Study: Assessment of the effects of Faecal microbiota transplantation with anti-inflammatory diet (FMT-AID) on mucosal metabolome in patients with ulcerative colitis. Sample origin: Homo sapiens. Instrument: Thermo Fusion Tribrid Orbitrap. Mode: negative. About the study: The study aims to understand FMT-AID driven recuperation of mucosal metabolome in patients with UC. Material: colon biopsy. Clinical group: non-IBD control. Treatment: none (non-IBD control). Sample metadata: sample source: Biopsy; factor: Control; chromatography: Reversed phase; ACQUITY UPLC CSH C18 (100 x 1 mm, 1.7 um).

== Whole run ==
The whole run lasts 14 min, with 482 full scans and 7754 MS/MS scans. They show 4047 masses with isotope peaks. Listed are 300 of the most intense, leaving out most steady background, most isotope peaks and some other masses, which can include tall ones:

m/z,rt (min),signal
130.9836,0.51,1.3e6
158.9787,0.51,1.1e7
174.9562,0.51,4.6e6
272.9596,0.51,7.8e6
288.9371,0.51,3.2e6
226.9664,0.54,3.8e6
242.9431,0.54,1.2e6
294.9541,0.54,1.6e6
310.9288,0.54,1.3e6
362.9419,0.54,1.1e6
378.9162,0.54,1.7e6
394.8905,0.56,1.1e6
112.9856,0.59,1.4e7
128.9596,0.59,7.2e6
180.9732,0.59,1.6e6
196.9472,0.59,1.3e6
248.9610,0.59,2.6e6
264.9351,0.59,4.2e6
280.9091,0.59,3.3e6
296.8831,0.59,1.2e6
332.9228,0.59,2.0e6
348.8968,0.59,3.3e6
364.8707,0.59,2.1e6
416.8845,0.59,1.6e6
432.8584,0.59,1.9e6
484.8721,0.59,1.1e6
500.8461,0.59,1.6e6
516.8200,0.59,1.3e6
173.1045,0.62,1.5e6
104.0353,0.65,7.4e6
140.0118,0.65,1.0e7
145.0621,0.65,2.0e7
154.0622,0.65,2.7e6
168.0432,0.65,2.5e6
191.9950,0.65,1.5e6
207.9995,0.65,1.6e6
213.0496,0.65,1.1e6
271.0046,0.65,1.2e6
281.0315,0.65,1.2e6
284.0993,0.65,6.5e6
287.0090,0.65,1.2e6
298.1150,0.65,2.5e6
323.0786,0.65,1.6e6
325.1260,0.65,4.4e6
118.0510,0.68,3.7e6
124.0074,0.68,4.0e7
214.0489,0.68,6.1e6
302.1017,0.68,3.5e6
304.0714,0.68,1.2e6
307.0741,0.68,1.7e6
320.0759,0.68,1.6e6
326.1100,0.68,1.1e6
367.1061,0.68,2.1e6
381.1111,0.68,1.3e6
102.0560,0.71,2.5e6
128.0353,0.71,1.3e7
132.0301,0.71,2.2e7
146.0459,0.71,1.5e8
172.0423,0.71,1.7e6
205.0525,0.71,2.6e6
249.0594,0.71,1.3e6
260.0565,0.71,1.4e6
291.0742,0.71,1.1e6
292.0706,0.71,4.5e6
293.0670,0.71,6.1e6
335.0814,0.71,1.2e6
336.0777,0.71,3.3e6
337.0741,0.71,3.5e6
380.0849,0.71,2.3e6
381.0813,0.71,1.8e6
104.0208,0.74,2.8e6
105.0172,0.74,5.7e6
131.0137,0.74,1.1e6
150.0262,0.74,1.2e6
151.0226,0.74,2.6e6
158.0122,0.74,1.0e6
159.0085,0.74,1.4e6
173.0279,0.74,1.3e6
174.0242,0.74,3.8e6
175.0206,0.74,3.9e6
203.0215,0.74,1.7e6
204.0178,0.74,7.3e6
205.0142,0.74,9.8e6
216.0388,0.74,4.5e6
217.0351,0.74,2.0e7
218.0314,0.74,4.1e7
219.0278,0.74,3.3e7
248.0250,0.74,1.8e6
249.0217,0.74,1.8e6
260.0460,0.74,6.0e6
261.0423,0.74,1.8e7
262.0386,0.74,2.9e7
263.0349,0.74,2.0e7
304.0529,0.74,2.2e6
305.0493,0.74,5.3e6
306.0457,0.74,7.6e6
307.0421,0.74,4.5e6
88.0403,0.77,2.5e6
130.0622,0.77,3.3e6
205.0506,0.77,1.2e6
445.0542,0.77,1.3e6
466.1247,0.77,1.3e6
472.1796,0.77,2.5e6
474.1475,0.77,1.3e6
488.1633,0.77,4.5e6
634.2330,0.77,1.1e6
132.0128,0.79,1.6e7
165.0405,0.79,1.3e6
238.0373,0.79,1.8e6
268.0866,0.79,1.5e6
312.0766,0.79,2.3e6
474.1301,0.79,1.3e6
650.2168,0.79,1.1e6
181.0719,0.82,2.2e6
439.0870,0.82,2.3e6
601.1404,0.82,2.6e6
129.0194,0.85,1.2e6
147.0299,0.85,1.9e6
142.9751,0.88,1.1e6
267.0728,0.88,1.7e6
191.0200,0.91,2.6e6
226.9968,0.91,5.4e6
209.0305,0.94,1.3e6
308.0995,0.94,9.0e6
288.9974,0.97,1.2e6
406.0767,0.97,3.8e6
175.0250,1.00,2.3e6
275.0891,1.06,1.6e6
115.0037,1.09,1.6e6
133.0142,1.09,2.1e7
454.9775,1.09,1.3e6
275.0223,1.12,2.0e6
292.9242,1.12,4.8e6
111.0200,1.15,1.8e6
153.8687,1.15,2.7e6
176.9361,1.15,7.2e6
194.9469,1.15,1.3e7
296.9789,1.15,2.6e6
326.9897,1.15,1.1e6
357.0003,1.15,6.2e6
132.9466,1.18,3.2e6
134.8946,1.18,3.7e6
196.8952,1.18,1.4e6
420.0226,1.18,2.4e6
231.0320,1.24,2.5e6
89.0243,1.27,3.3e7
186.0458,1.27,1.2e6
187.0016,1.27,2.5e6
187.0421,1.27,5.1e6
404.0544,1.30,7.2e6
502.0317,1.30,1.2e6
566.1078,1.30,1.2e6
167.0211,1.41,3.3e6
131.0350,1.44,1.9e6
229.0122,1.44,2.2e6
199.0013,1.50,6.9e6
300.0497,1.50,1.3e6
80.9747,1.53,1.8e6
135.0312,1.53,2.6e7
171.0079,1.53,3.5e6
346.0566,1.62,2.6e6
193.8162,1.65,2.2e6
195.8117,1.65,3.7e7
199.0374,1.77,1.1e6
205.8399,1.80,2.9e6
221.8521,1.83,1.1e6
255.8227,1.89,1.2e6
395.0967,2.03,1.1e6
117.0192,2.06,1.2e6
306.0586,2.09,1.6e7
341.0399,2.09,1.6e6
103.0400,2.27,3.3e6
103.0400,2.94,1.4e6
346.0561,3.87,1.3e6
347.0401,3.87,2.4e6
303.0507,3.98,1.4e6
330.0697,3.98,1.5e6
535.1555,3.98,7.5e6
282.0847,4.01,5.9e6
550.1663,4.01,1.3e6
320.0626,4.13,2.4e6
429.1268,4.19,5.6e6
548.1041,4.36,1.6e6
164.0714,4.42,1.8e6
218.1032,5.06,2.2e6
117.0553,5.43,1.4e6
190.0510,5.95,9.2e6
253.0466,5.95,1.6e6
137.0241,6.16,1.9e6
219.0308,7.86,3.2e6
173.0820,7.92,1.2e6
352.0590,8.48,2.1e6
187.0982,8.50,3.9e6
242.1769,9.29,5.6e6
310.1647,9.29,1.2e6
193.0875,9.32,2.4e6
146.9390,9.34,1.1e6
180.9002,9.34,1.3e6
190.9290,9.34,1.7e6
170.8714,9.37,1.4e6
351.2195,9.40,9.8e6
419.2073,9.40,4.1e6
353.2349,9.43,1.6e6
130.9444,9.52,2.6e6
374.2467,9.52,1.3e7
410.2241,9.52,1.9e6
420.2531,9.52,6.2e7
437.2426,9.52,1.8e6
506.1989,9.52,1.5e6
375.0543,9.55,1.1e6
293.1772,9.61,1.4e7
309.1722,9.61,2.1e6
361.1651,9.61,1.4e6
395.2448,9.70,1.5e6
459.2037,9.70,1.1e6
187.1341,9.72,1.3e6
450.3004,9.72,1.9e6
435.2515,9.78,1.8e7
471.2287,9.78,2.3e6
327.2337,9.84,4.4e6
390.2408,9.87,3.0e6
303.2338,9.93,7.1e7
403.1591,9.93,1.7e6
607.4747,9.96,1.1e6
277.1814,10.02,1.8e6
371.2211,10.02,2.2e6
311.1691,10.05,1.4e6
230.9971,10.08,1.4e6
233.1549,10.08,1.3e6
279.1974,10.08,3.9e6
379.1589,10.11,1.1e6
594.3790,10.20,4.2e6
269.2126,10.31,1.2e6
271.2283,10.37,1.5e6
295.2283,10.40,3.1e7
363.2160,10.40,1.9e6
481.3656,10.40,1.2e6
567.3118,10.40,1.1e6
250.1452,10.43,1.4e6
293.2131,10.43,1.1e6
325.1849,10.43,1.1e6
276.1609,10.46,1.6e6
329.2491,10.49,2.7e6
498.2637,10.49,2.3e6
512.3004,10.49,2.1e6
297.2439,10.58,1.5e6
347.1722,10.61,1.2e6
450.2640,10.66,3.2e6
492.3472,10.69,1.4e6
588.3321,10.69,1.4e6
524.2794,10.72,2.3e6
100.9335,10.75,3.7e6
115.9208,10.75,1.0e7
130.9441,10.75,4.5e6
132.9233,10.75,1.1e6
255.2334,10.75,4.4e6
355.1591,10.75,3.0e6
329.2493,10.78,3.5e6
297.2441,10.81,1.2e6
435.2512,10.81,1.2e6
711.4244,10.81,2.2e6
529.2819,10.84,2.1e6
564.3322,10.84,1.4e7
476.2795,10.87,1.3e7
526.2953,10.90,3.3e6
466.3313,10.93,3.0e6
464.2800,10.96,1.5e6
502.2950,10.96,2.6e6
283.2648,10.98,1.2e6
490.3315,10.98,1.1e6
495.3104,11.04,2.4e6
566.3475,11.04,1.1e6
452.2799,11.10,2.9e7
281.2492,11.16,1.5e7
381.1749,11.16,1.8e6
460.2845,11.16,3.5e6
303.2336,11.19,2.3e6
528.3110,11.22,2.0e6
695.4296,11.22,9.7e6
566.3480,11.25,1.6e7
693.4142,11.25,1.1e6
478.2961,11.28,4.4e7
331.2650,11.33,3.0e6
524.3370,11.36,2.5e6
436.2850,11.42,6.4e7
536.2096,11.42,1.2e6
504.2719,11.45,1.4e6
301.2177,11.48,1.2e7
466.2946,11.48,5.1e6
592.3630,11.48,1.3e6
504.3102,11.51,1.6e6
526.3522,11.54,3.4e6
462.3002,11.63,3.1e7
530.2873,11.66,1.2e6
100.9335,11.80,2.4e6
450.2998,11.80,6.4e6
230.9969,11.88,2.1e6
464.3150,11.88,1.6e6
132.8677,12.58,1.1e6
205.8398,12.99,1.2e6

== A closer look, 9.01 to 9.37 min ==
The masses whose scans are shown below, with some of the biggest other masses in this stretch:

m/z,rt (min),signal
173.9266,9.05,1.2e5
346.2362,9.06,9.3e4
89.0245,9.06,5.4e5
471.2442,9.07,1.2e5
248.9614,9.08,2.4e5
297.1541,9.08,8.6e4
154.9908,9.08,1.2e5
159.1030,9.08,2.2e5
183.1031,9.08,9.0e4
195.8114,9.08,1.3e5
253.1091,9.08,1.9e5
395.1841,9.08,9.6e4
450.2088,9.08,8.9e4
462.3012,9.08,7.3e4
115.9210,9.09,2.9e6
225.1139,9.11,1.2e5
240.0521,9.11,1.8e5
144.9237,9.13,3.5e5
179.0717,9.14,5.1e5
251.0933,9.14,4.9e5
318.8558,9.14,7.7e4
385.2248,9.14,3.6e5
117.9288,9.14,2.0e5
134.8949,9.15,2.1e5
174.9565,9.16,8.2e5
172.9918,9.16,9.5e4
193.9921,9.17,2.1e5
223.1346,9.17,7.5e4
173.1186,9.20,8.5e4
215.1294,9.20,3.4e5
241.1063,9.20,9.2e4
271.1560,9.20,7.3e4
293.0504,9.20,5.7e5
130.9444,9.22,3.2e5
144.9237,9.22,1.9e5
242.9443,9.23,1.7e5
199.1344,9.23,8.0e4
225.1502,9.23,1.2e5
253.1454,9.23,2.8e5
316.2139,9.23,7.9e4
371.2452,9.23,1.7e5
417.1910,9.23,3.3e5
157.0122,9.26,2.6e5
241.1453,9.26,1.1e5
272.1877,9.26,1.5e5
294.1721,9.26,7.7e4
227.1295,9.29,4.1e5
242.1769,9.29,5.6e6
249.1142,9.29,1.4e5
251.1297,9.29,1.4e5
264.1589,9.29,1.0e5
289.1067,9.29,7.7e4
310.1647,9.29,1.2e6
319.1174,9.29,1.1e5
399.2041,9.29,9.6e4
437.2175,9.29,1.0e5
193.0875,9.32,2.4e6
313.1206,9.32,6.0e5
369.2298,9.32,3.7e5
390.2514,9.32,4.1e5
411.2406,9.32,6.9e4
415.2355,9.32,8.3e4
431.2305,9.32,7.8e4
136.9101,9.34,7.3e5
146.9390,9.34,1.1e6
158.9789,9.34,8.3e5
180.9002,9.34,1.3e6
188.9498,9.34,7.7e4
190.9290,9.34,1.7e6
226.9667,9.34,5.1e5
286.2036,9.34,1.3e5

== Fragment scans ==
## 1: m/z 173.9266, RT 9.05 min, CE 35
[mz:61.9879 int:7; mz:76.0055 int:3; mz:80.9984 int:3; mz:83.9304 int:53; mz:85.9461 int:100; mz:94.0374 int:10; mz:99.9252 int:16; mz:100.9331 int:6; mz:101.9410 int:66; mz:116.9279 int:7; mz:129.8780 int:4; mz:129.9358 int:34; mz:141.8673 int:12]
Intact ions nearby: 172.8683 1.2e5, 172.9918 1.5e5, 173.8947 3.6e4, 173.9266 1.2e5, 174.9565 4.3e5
Reads as inorganic or metal-containing ion. Estimated probability 0.80.

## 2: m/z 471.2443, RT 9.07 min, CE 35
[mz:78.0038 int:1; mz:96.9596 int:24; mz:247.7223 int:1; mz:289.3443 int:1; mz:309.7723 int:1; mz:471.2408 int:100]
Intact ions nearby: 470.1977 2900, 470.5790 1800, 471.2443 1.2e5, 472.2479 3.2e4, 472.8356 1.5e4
Likely formula C24H40O7S ([M-H]-, ion C24H39O7S-). A better scan would help confirm this. Estimated probability 0.90.
Fragment ions:
96.9596 HO4S-
471.2408 C24H39O7S- (precursor)
Possible structures for C24H40O7S [M-H]- (probability):
3-Ketopetromyzonol sulfate, CC(CCCOS(=O)(=O)O)C1CCC2C3C(O)CC4CC(=O)CCC4(C)C3CC(O)C12C (13%)
deoxycholic acid 12-sulfate, CC(CCC(=O)O)C1CCC2C3CCC4CC(O)CCC4(C)C3CC(OS(=O)(=O)O)C12C (4%)
Chenodeoxycholic acid sulfate, CC(CCC(=O)O)C1CCC2C3C(OS(=O)(=O)O)CC4CC(O)CCC4(C)C3CCC12C (4%)
Ursodeoxycholic acid 3-sulfate, CC(CCC(=O)O)C1CCC2C3C(O)CC4CC(OS(=O)(=O)O)CCC4(C)C3CCC12C (4%)
deoxycholic acid sulfate, CC(CCC(=O)OS(=O)(=O)O)C1CCC2C3C(O)CC4CCCCC4(C)C3CC(O)C12C (3%)
none of these (72%)

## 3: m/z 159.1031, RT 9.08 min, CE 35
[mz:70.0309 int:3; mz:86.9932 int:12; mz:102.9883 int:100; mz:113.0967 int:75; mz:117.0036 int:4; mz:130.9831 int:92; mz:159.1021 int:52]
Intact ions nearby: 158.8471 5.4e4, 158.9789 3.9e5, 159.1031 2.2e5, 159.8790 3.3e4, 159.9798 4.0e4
Best ion formula, uncertain: C8H15O3-. Some main peaks are unassigned, so the spectrum may be mixed. The spectrum may be mixed.

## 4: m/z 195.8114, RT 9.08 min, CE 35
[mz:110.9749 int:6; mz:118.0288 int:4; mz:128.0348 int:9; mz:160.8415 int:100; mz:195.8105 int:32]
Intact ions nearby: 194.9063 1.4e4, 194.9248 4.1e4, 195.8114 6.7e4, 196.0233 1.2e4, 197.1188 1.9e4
Reads as inorganic or metal-containing ion. Estimated probability 0.65.

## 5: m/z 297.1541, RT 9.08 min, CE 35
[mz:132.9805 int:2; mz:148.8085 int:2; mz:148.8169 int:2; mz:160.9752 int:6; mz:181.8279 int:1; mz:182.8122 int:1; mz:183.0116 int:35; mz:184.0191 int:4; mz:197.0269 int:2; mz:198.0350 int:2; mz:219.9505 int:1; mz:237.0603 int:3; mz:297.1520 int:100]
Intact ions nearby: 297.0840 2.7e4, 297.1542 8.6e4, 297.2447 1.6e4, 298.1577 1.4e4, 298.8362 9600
Tentatively 4-decan-3-ylbenzenesulfonic acid, CCCCCCCC(CC)c1ccc(S(=O)(=O)O)cc1 or a related isomer (C16H26O3S, [M-H]-). A better scan would help confirm this. Estimated probability 0.50.
Fragment ions:
183.0116 C8H7O3S-
184.0191 C8H8O3S-•
197.0269 C9H9O3S-
297.1520 C16H25O3S- (precursor)

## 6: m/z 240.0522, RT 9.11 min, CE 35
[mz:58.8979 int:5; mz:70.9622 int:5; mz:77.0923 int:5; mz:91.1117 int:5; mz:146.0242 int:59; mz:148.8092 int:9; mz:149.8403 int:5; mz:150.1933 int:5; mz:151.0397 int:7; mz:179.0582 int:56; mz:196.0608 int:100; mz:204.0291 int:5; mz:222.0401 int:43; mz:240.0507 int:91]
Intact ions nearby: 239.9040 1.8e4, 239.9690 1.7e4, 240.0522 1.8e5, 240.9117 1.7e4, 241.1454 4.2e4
Likely formula C10H11NO6 ([M-H]-, ion C10H10NO6-). Estimated probability 0.84.
Fragment ions:
151.0397 C8H7O3- loss of C2H3NO3
179.0582 C9H9NO3-•
196.0608 C9H10NO4- loss of CO2
204.0291 C10H6NO4- loss of 2 H2O
222.0401 C10H8NO5- loss of H2O
240.0507 C10H10NO6- (precursor)
Possible structures for C10H11NO6 [M-H]- (probability):
3-(4-hydroxy-3-methoxy-5-nitrophenyl)propanoic acid, COc1cc(CCC(=O)O)cc([N+](=O)[O-])c1O (50%)
COc1cc(CC(=O)O)c([N+](=O)[O-])cc1OC (9%)
3-(4-hydroxy-3-nitrophenyl)-2-methoxypropanoic acid, COC(Cc1ccc(O)c([N+](=O)[O-])c1)C(=O)O (7%)
none of these (34%)

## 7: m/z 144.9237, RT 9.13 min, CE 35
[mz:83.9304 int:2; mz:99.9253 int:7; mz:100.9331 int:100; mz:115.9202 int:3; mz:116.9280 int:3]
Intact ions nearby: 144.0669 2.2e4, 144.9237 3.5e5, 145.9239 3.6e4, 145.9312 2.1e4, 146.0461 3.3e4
Reads as inorganic or metal-containing ion. Estimated probability 0.80.

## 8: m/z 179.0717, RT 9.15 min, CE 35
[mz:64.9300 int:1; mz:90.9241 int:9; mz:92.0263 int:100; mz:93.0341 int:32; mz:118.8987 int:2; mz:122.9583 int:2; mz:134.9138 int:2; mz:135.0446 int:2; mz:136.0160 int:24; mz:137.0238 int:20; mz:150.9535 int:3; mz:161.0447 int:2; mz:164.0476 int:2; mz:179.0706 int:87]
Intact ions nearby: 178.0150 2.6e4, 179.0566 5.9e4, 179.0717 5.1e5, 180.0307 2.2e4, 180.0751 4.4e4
Tentatively Propylparaben, CCCOC(=O)c1ccc(O)cc1 (C10H12O3, [M-H]-). Estimated probability 0.64.
Fragment ions:
92.0263 C6H4O-•
93.0341 C6H5O- loss of C4H6O2
136.0160 C7H4O3-•
137.0238 C7H5O3- loss of C3H6
179.0706 C10H11O3- (precursor)
Possible structures for C10H12O3 [M-H]- (probability):
Propylparaben, CCCOC(=O)c1ccc(O)cc1 (64%)
Isopropylparaben, CC(C)OC(=O)c1ccc(O)cc1 (6%)
propyl 3-hydroxybenzoate, CCCOC(=O)c1cccc(O)c1 (4%)
none of these (26%)

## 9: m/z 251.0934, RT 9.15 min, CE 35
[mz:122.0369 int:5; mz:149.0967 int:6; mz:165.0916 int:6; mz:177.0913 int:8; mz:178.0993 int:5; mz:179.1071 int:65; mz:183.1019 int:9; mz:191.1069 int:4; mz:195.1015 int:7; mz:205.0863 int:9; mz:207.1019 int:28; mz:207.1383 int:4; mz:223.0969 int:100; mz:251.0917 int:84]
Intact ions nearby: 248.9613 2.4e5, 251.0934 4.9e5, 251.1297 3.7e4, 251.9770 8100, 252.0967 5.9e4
Composition C13H15O5-; not identified further. Estimated probability 0.99.
Fragment ions:
149.0967 C10H13O-
165.0916 C10H13O2- loss of C3H2O3
177.0913 C11H13O2- loss of C2H2O3
179.1071 C11H15O2- loss of C2O3
195.1015 C11H15O3- loss of C2O2
205.0863 C12H13O3- loss of CH2O2
207.1019 C12H15O3- loss of CO2
223.0969 C12H15O4- loss of CO
251.0917 C13H15O5- (precursor)

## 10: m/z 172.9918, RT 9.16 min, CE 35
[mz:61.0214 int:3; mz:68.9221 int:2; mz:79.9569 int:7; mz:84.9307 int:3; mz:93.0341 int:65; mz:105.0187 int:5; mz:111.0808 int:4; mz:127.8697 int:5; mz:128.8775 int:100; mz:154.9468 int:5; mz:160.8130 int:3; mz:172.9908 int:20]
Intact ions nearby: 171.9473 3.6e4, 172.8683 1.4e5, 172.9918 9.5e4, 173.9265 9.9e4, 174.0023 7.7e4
Composition C6H5O4S-; not identified further. Some main peaks are unassigned, so the spectrum may be mixed. The spectrum may be mixed.

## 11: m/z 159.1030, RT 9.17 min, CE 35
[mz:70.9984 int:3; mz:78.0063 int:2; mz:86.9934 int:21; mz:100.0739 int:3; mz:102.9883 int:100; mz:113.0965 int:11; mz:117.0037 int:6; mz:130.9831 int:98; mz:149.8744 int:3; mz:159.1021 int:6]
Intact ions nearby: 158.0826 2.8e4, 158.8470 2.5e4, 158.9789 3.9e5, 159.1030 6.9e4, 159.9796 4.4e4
Best ion formula, uncertain: C8H15O3-. Some main peaks are unassigned, so the spectrum may be mixed. The spectrum may be mixed.

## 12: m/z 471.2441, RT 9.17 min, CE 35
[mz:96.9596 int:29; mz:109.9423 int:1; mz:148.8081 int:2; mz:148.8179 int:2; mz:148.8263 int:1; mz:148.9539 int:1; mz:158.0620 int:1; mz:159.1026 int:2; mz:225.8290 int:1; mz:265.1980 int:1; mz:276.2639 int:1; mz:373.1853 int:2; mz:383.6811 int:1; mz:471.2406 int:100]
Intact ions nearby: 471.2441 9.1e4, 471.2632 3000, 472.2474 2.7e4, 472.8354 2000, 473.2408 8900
Likely formula C24H40O7S ([M-H]-, ion C24H39O7S-). Estimated probability 0.92. Class: Steroids and steroid derivatives. A better scan would help confirm this.
Fragment ions:
96.9596 HO4S-
148.9539 C3HO5S-
159.1026 C8H15O3-
265.1980 C17H29S-
471.2406 C24H39O7S- (precursor)
Possible structures for C24H40O7S [M-H]- (probability):
CC(CCC(=O)O)C1CCC2C3CCC4CC(OS(=O)(=O)O)CCC4(C)C3CC(O)C12C (12%)
deoxycholic acid 12-sulfate, CC(CCC(=O)O)C1CCC2C3CCC4CC(O)CCC4(C)C3CC(OS(=O)(=O)O)C12C (7%)
3-Ketopetromyzonol sulfate, CC(CCCOS(=O)(=O)O)C1CCC2C3C(O)CC4CC(=O)CCC4(C)C3CC(O)C12C (6%)
CC(CCC(=O)O)C1CCC2C3CCC4CC(O)(S(=O)(=O)O)CCC4(C)C3CC(O)C12C (5%)
Ursodeoxycholic acid 3-sulfate, CC(CCC(=O)O)C1CCC2C3C(O)CC4CC(OS(=O)(=O)O)CCC4(C)C3CCC12C (5%)
none of these (65%)

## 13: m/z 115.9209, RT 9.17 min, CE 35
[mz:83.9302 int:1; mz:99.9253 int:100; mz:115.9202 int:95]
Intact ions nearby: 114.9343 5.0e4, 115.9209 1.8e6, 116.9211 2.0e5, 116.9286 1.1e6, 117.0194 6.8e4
Reads as inorganic or metal-containing ion. A better scan would help confirm this. Estimated probability 0.78.

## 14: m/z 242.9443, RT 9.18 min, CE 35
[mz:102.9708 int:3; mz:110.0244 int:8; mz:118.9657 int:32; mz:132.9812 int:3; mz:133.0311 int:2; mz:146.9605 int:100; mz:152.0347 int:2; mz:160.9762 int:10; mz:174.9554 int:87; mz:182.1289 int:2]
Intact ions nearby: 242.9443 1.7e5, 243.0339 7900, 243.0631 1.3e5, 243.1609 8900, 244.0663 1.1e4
Reads as inorganic or metal-containing ion. A better scan would help confirm this. Estimated probability 0.78. The spectrum may be mixed.

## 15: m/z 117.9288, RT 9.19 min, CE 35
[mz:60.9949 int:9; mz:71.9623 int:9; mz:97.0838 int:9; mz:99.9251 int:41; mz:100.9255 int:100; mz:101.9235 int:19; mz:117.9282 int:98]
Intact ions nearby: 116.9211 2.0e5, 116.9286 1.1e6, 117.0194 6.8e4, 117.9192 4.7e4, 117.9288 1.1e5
Reads as inorganic or metal-containing ion. A better scan would help confirm this. Estimated probability 0.78.

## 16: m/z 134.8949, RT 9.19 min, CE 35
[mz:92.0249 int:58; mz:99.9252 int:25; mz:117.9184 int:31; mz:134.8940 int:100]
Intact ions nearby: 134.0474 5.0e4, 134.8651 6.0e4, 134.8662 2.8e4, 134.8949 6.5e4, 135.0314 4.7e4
Reads as inorganic or metal-containing ion. A better scan would help confirm this. Estimated probability 0.78. The spectrum may be mixed.

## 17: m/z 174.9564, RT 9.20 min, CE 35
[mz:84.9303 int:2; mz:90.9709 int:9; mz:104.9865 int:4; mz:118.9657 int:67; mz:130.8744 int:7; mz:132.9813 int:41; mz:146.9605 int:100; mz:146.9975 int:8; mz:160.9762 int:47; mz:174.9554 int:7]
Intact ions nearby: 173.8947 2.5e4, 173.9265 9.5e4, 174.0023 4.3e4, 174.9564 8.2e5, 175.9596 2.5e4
Probably not a sample metabolite as such: calcium adduct ion, CaC3H3O6-. Estimated probability 0.89.

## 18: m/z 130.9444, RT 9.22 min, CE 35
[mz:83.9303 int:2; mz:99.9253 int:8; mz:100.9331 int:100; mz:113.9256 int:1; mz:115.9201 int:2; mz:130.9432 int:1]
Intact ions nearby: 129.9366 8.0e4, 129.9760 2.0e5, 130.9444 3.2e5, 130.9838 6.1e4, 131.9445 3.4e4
Reads as inorganic or metal-containing ion. Estimated probability 0.80.

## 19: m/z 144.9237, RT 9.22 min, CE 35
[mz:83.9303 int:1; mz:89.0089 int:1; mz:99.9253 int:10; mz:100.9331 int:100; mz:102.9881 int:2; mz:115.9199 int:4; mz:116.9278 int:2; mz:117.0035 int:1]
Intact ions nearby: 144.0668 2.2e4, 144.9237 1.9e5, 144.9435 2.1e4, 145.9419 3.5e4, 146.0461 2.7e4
Reads as inorganic or metal-containing ion. Estimated probability 0.80.

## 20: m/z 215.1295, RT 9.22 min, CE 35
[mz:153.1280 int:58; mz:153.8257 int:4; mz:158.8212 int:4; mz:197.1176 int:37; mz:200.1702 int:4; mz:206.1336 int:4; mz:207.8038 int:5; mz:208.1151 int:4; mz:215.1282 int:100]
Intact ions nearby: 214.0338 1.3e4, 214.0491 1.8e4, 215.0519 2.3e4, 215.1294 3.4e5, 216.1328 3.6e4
Tentatively Undecanedioic acid, O=C(O)CCCCCCCCCC(=O)O (C11H20O4, [M-H]-). Estimated probability 0.61. Class: Fatty Acyls.
Fragment ions:
153.1280 C10H17O- loss of CH2O3
197.1176 C11H17O3- loss of H2O
215.1282 C11H19O4- (precursor)
Possible structures for C11H20O4 [M-H]- (probability):
Undecanedioic acid, O=C(O)CCCCCCCCCC(=O)O (61%)
11-hydroxy-10-oxoundecanoic acid, O=C(O)CCCCCCCCC(=O)CO (in silico) (3%)
none of these (36%)

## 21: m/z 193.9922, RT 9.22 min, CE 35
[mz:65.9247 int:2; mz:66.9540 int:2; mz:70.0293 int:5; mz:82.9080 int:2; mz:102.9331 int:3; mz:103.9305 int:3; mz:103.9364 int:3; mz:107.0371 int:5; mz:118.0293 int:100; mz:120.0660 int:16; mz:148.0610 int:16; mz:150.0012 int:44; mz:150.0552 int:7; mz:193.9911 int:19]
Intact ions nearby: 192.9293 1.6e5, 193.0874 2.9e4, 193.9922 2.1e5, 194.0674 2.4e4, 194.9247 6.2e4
Best ion formula, uncertain: C8H4NO3S-. Estimated probability 0.57.
Fragment ions:
118.0293 C7H4NO- loss of CO2S
150.0012 C7H4NOS- loss of CO2
193.9911 C8H4NO3S- (precursor)

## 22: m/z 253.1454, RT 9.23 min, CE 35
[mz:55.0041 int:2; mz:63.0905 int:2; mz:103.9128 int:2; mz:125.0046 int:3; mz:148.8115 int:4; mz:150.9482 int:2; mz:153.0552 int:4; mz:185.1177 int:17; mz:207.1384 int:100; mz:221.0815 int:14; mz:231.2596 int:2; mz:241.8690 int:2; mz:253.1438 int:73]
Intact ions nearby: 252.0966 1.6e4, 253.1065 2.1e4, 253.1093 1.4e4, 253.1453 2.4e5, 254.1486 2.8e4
Composition C14H21O4-; not identified further. A better scan would help confirm this. Estimated probability 0.98.
Fragment ions:
185.1177 C10H17O3- loss of C4H4O
207.1384 C13H19O2- loss of CH2O2
253.1438 C14H21O4- (precursor)

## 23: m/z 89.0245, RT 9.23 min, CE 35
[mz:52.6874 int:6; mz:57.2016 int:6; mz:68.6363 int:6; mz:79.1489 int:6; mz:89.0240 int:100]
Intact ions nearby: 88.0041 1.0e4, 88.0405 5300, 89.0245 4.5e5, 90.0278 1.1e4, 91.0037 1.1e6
Composition C3H5O3-; not identified further. A better scan would help confirm this.

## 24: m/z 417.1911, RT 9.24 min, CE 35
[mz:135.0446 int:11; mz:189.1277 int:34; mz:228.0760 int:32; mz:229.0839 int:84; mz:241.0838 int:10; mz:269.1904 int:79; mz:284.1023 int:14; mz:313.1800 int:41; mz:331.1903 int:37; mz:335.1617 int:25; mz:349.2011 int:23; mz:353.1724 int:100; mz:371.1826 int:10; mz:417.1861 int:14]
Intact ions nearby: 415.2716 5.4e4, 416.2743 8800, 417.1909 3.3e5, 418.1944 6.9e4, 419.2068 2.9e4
Best ion formula, uncertain: C21H30NaO7-. This ion alone may not settle the call. Estimated probability 0.78.
Fragment ions:
135.0446 C8H7O2-
189.1277 C13H17O-
228.0760 C12H13NaO3-•
229.0839 C12H14NaO3-
241.0838 C13H14NaO3-
269.1904 C19H25O-
284.1023 C15H17NaO4-•
313.1800 C20H25O3-
331.1903 C20H27O4- loss of CH3NaO3
349.2011 C20H29O5- loss of CHNaO2
353.1724 C20H26NaO4- loss of CH2O2 + H2O
371.1826 C20H28NaO5- loss of CH2O2
417.1861 C21H30NaO7- (precursor)

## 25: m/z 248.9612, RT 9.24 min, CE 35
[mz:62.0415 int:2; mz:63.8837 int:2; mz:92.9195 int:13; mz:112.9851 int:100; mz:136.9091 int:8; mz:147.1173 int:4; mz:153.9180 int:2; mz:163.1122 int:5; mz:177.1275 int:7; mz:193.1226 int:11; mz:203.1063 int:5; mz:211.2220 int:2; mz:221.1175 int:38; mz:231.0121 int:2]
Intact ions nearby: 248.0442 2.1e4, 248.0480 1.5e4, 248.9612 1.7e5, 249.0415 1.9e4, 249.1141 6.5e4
Probably not a sample metabolite as such: salt cluster ion, C4H2O6F3Na2-. Estimated probability 0.97.

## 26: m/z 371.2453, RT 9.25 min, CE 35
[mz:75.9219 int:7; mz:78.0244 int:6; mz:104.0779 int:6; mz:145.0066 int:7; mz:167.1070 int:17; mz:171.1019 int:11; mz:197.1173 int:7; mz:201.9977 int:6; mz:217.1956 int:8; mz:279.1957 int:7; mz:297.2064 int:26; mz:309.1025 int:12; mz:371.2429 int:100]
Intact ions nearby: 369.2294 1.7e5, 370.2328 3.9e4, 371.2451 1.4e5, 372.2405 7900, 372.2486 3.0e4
Best ion formula, uncertain: C20H35O6-. Estimated probability 0.79.
Fragment ions:
167.1070 C10H15O2-
171.1019 C9H15O3-
197.1173 C11H17O3-
217.1956 C16H25-
279.1957 C17H27O3- loss of C3H8O3
297.2064 C17H29O4- loss of C3H6O2
371.2429 C20H35O6- (precursor)

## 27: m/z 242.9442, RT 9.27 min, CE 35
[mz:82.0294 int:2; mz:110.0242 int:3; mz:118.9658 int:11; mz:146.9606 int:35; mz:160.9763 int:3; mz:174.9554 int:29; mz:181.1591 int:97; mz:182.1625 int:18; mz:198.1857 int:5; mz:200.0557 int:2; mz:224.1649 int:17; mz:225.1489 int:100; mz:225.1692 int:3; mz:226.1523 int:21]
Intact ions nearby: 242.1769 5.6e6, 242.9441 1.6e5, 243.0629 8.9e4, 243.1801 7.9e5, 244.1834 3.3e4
Reads as inorganic or metal-containing ion. A better scan would help confirm this. Estimated probability 0.78. The spectrum may be mixed.

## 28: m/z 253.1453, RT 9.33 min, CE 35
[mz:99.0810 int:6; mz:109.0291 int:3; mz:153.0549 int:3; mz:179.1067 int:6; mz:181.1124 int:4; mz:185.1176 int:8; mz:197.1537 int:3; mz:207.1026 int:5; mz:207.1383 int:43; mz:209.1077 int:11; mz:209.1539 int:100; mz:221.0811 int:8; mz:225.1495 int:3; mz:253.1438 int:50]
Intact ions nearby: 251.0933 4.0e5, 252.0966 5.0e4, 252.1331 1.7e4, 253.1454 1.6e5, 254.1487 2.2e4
Composition C14H21O4-; not identified further. Estimated probability 1.00.
Fragment ions:
99.0810 C6H11O-
179.1067 C11H15O2- loss of C3H6O2
185.1176 C10H17O3- loss of C4H4O
207.1026 C12H15O3- loss of C2H6O
207.1383 C13H19O2- loss of CH2O2
209.1539 C13H21O2- loss of CO2
253.1438 C14H21O4- (precursor)

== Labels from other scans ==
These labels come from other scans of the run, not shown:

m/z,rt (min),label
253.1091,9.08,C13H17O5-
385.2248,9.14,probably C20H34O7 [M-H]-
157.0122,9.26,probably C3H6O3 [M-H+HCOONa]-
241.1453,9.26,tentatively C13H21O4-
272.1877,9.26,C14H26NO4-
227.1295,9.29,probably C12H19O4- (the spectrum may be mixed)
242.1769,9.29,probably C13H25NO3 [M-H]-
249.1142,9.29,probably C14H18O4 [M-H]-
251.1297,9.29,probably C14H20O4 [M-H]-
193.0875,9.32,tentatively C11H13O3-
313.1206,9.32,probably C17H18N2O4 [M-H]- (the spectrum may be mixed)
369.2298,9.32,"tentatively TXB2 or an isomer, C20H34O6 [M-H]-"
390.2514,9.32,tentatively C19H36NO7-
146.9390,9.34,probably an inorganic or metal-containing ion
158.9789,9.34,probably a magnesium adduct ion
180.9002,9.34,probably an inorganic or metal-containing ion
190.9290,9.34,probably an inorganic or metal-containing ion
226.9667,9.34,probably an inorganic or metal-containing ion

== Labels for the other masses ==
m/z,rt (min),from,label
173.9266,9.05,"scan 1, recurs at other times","probably an inorganic or metal-containing ion (perhaps background, or a peak's tail)"
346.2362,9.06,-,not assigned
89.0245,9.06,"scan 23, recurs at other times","probably C3H5O3- (perhaps background, or a peak's tail)"
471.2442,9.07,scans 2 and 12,probably C24H40O7S [M-H]-
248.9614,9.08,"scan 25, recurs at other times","probably a salt cluster ion (perhaps background, or a peak's tail)"
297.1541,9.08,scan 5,"tentatively 4-decan-3-ylbenzenesulfonic acid or an isomer, C16H26O3S [M-H]-, usually a lab contaminant"
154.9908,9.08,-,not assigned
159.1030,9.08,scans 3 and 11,tentatively C8H15O3- (the spectrum may be mixed)
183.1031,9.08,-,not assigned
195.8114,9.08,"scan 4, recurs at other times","probably an inorganic or metal-containing ion (perhaps background, or a peak's tail)"
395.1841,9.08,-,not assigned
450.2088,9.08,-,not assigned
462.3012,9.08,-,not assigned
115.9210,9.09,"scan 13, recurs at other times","probably an inorganic or metal-containing ion (perhaps background, or a peak's tail)"
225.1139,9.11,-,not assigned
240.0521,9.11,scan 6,probably C10H11NO6 [M-H]-
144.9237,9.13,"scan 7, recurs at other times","probably an inorganic or metal-containing ion (perhaps background, or a peak's tail)"
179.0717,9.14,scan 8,"tentatively Propylparaben, C10H12O3 [M-H]-"
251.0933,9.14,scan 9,C13H15O5-
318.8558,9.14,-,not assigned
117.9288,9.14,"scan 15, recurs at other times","probably an inorganic or metal-containing ion (perhaps background, or a peak's tail)"
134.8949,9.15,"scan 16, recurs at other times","probably an inorganic or metal-containing ion (perhaps background, or a peak's tail)"
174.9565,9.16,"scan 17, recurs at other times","probably a calcium adduct ion (perhaps background, or a peak's tail)"
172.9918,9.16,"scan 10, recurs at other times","probably C6H5O4S- (the spectrum may be mixed) (perhaps background, or a peak's tail)"
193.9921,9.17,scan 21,tentatively C8H4NO3S-
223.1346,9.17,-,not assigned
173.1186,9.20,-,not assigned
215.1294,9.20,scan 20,"tentatively Undecanedioic acid, C11H20O4 [M-H]-"
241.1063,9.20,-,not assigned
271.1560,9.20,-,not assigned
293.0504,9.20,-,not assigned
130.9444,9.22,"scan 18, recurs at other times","probably an inorganic or metal-containing ion (perhaps background, or a peak's tail)"
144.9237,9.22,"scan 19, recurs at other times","probably an inorganic or metal-containing ion (perhaps background, or a peak's tail)"
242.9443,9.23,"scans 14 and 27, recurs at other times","probably an inorganic or metal-containing ion (perhaps background, or a peak's tail)"
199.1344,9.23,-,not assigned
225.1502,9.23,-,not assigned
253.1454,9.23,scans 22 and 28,probably C14H21O4-
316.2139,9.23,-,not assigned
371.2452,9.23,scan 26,tentatively C20H35O6-
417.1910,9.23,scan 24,tentatively C21H30NaO7-
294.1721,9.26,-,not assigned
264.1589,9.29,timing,probably [M+Na-2H]- of the molecule that gives 242.1769 (C13H25NO3)
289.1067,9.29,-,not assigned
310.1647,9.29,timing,probably [M-H+HCOONa]- of the molecule that gives 242.1769 (C13H25NO3)
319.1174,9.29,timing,probably [M-H+HCOONa]- of the molecule that gives 251.1297 (C14H20O4)
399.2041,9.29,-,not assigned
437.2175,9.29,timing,probably [M-H+HCOONa]- of the molecule that gives 369.2298 (tentatively TXB2 or an isomer)
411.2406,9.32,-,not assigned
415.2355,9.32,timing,probably [M+HCOO]- of the molecule that gives 369.2298 (tentatively TXB2 or an isomer)
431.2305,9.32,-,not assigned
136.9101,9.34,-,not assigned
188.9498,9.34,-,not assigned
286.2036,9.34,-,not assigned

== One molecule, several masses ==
- At 9.29 min, 3 masses probably come from one molecule, C13H25NO3: 242.1769 [M-H]-, 264.1589 [M+Na-2H]- and 310.1647 [M-H+HCOONa]-.
- At 9.29 min, 2 masses probably come from one molecule, C14H20O4: 251.1297 [M-H]- and 319.1174 [M-H+HCOONa]-.
- At 9.32 min, 3 masses probably come from one molecule, tentatively TXB2 or an isomer (C20H34O6): 369.2298 [M-H]-, 415.2355 [M+HCOO]- and 437.2175 [M-H+HCOONa]-.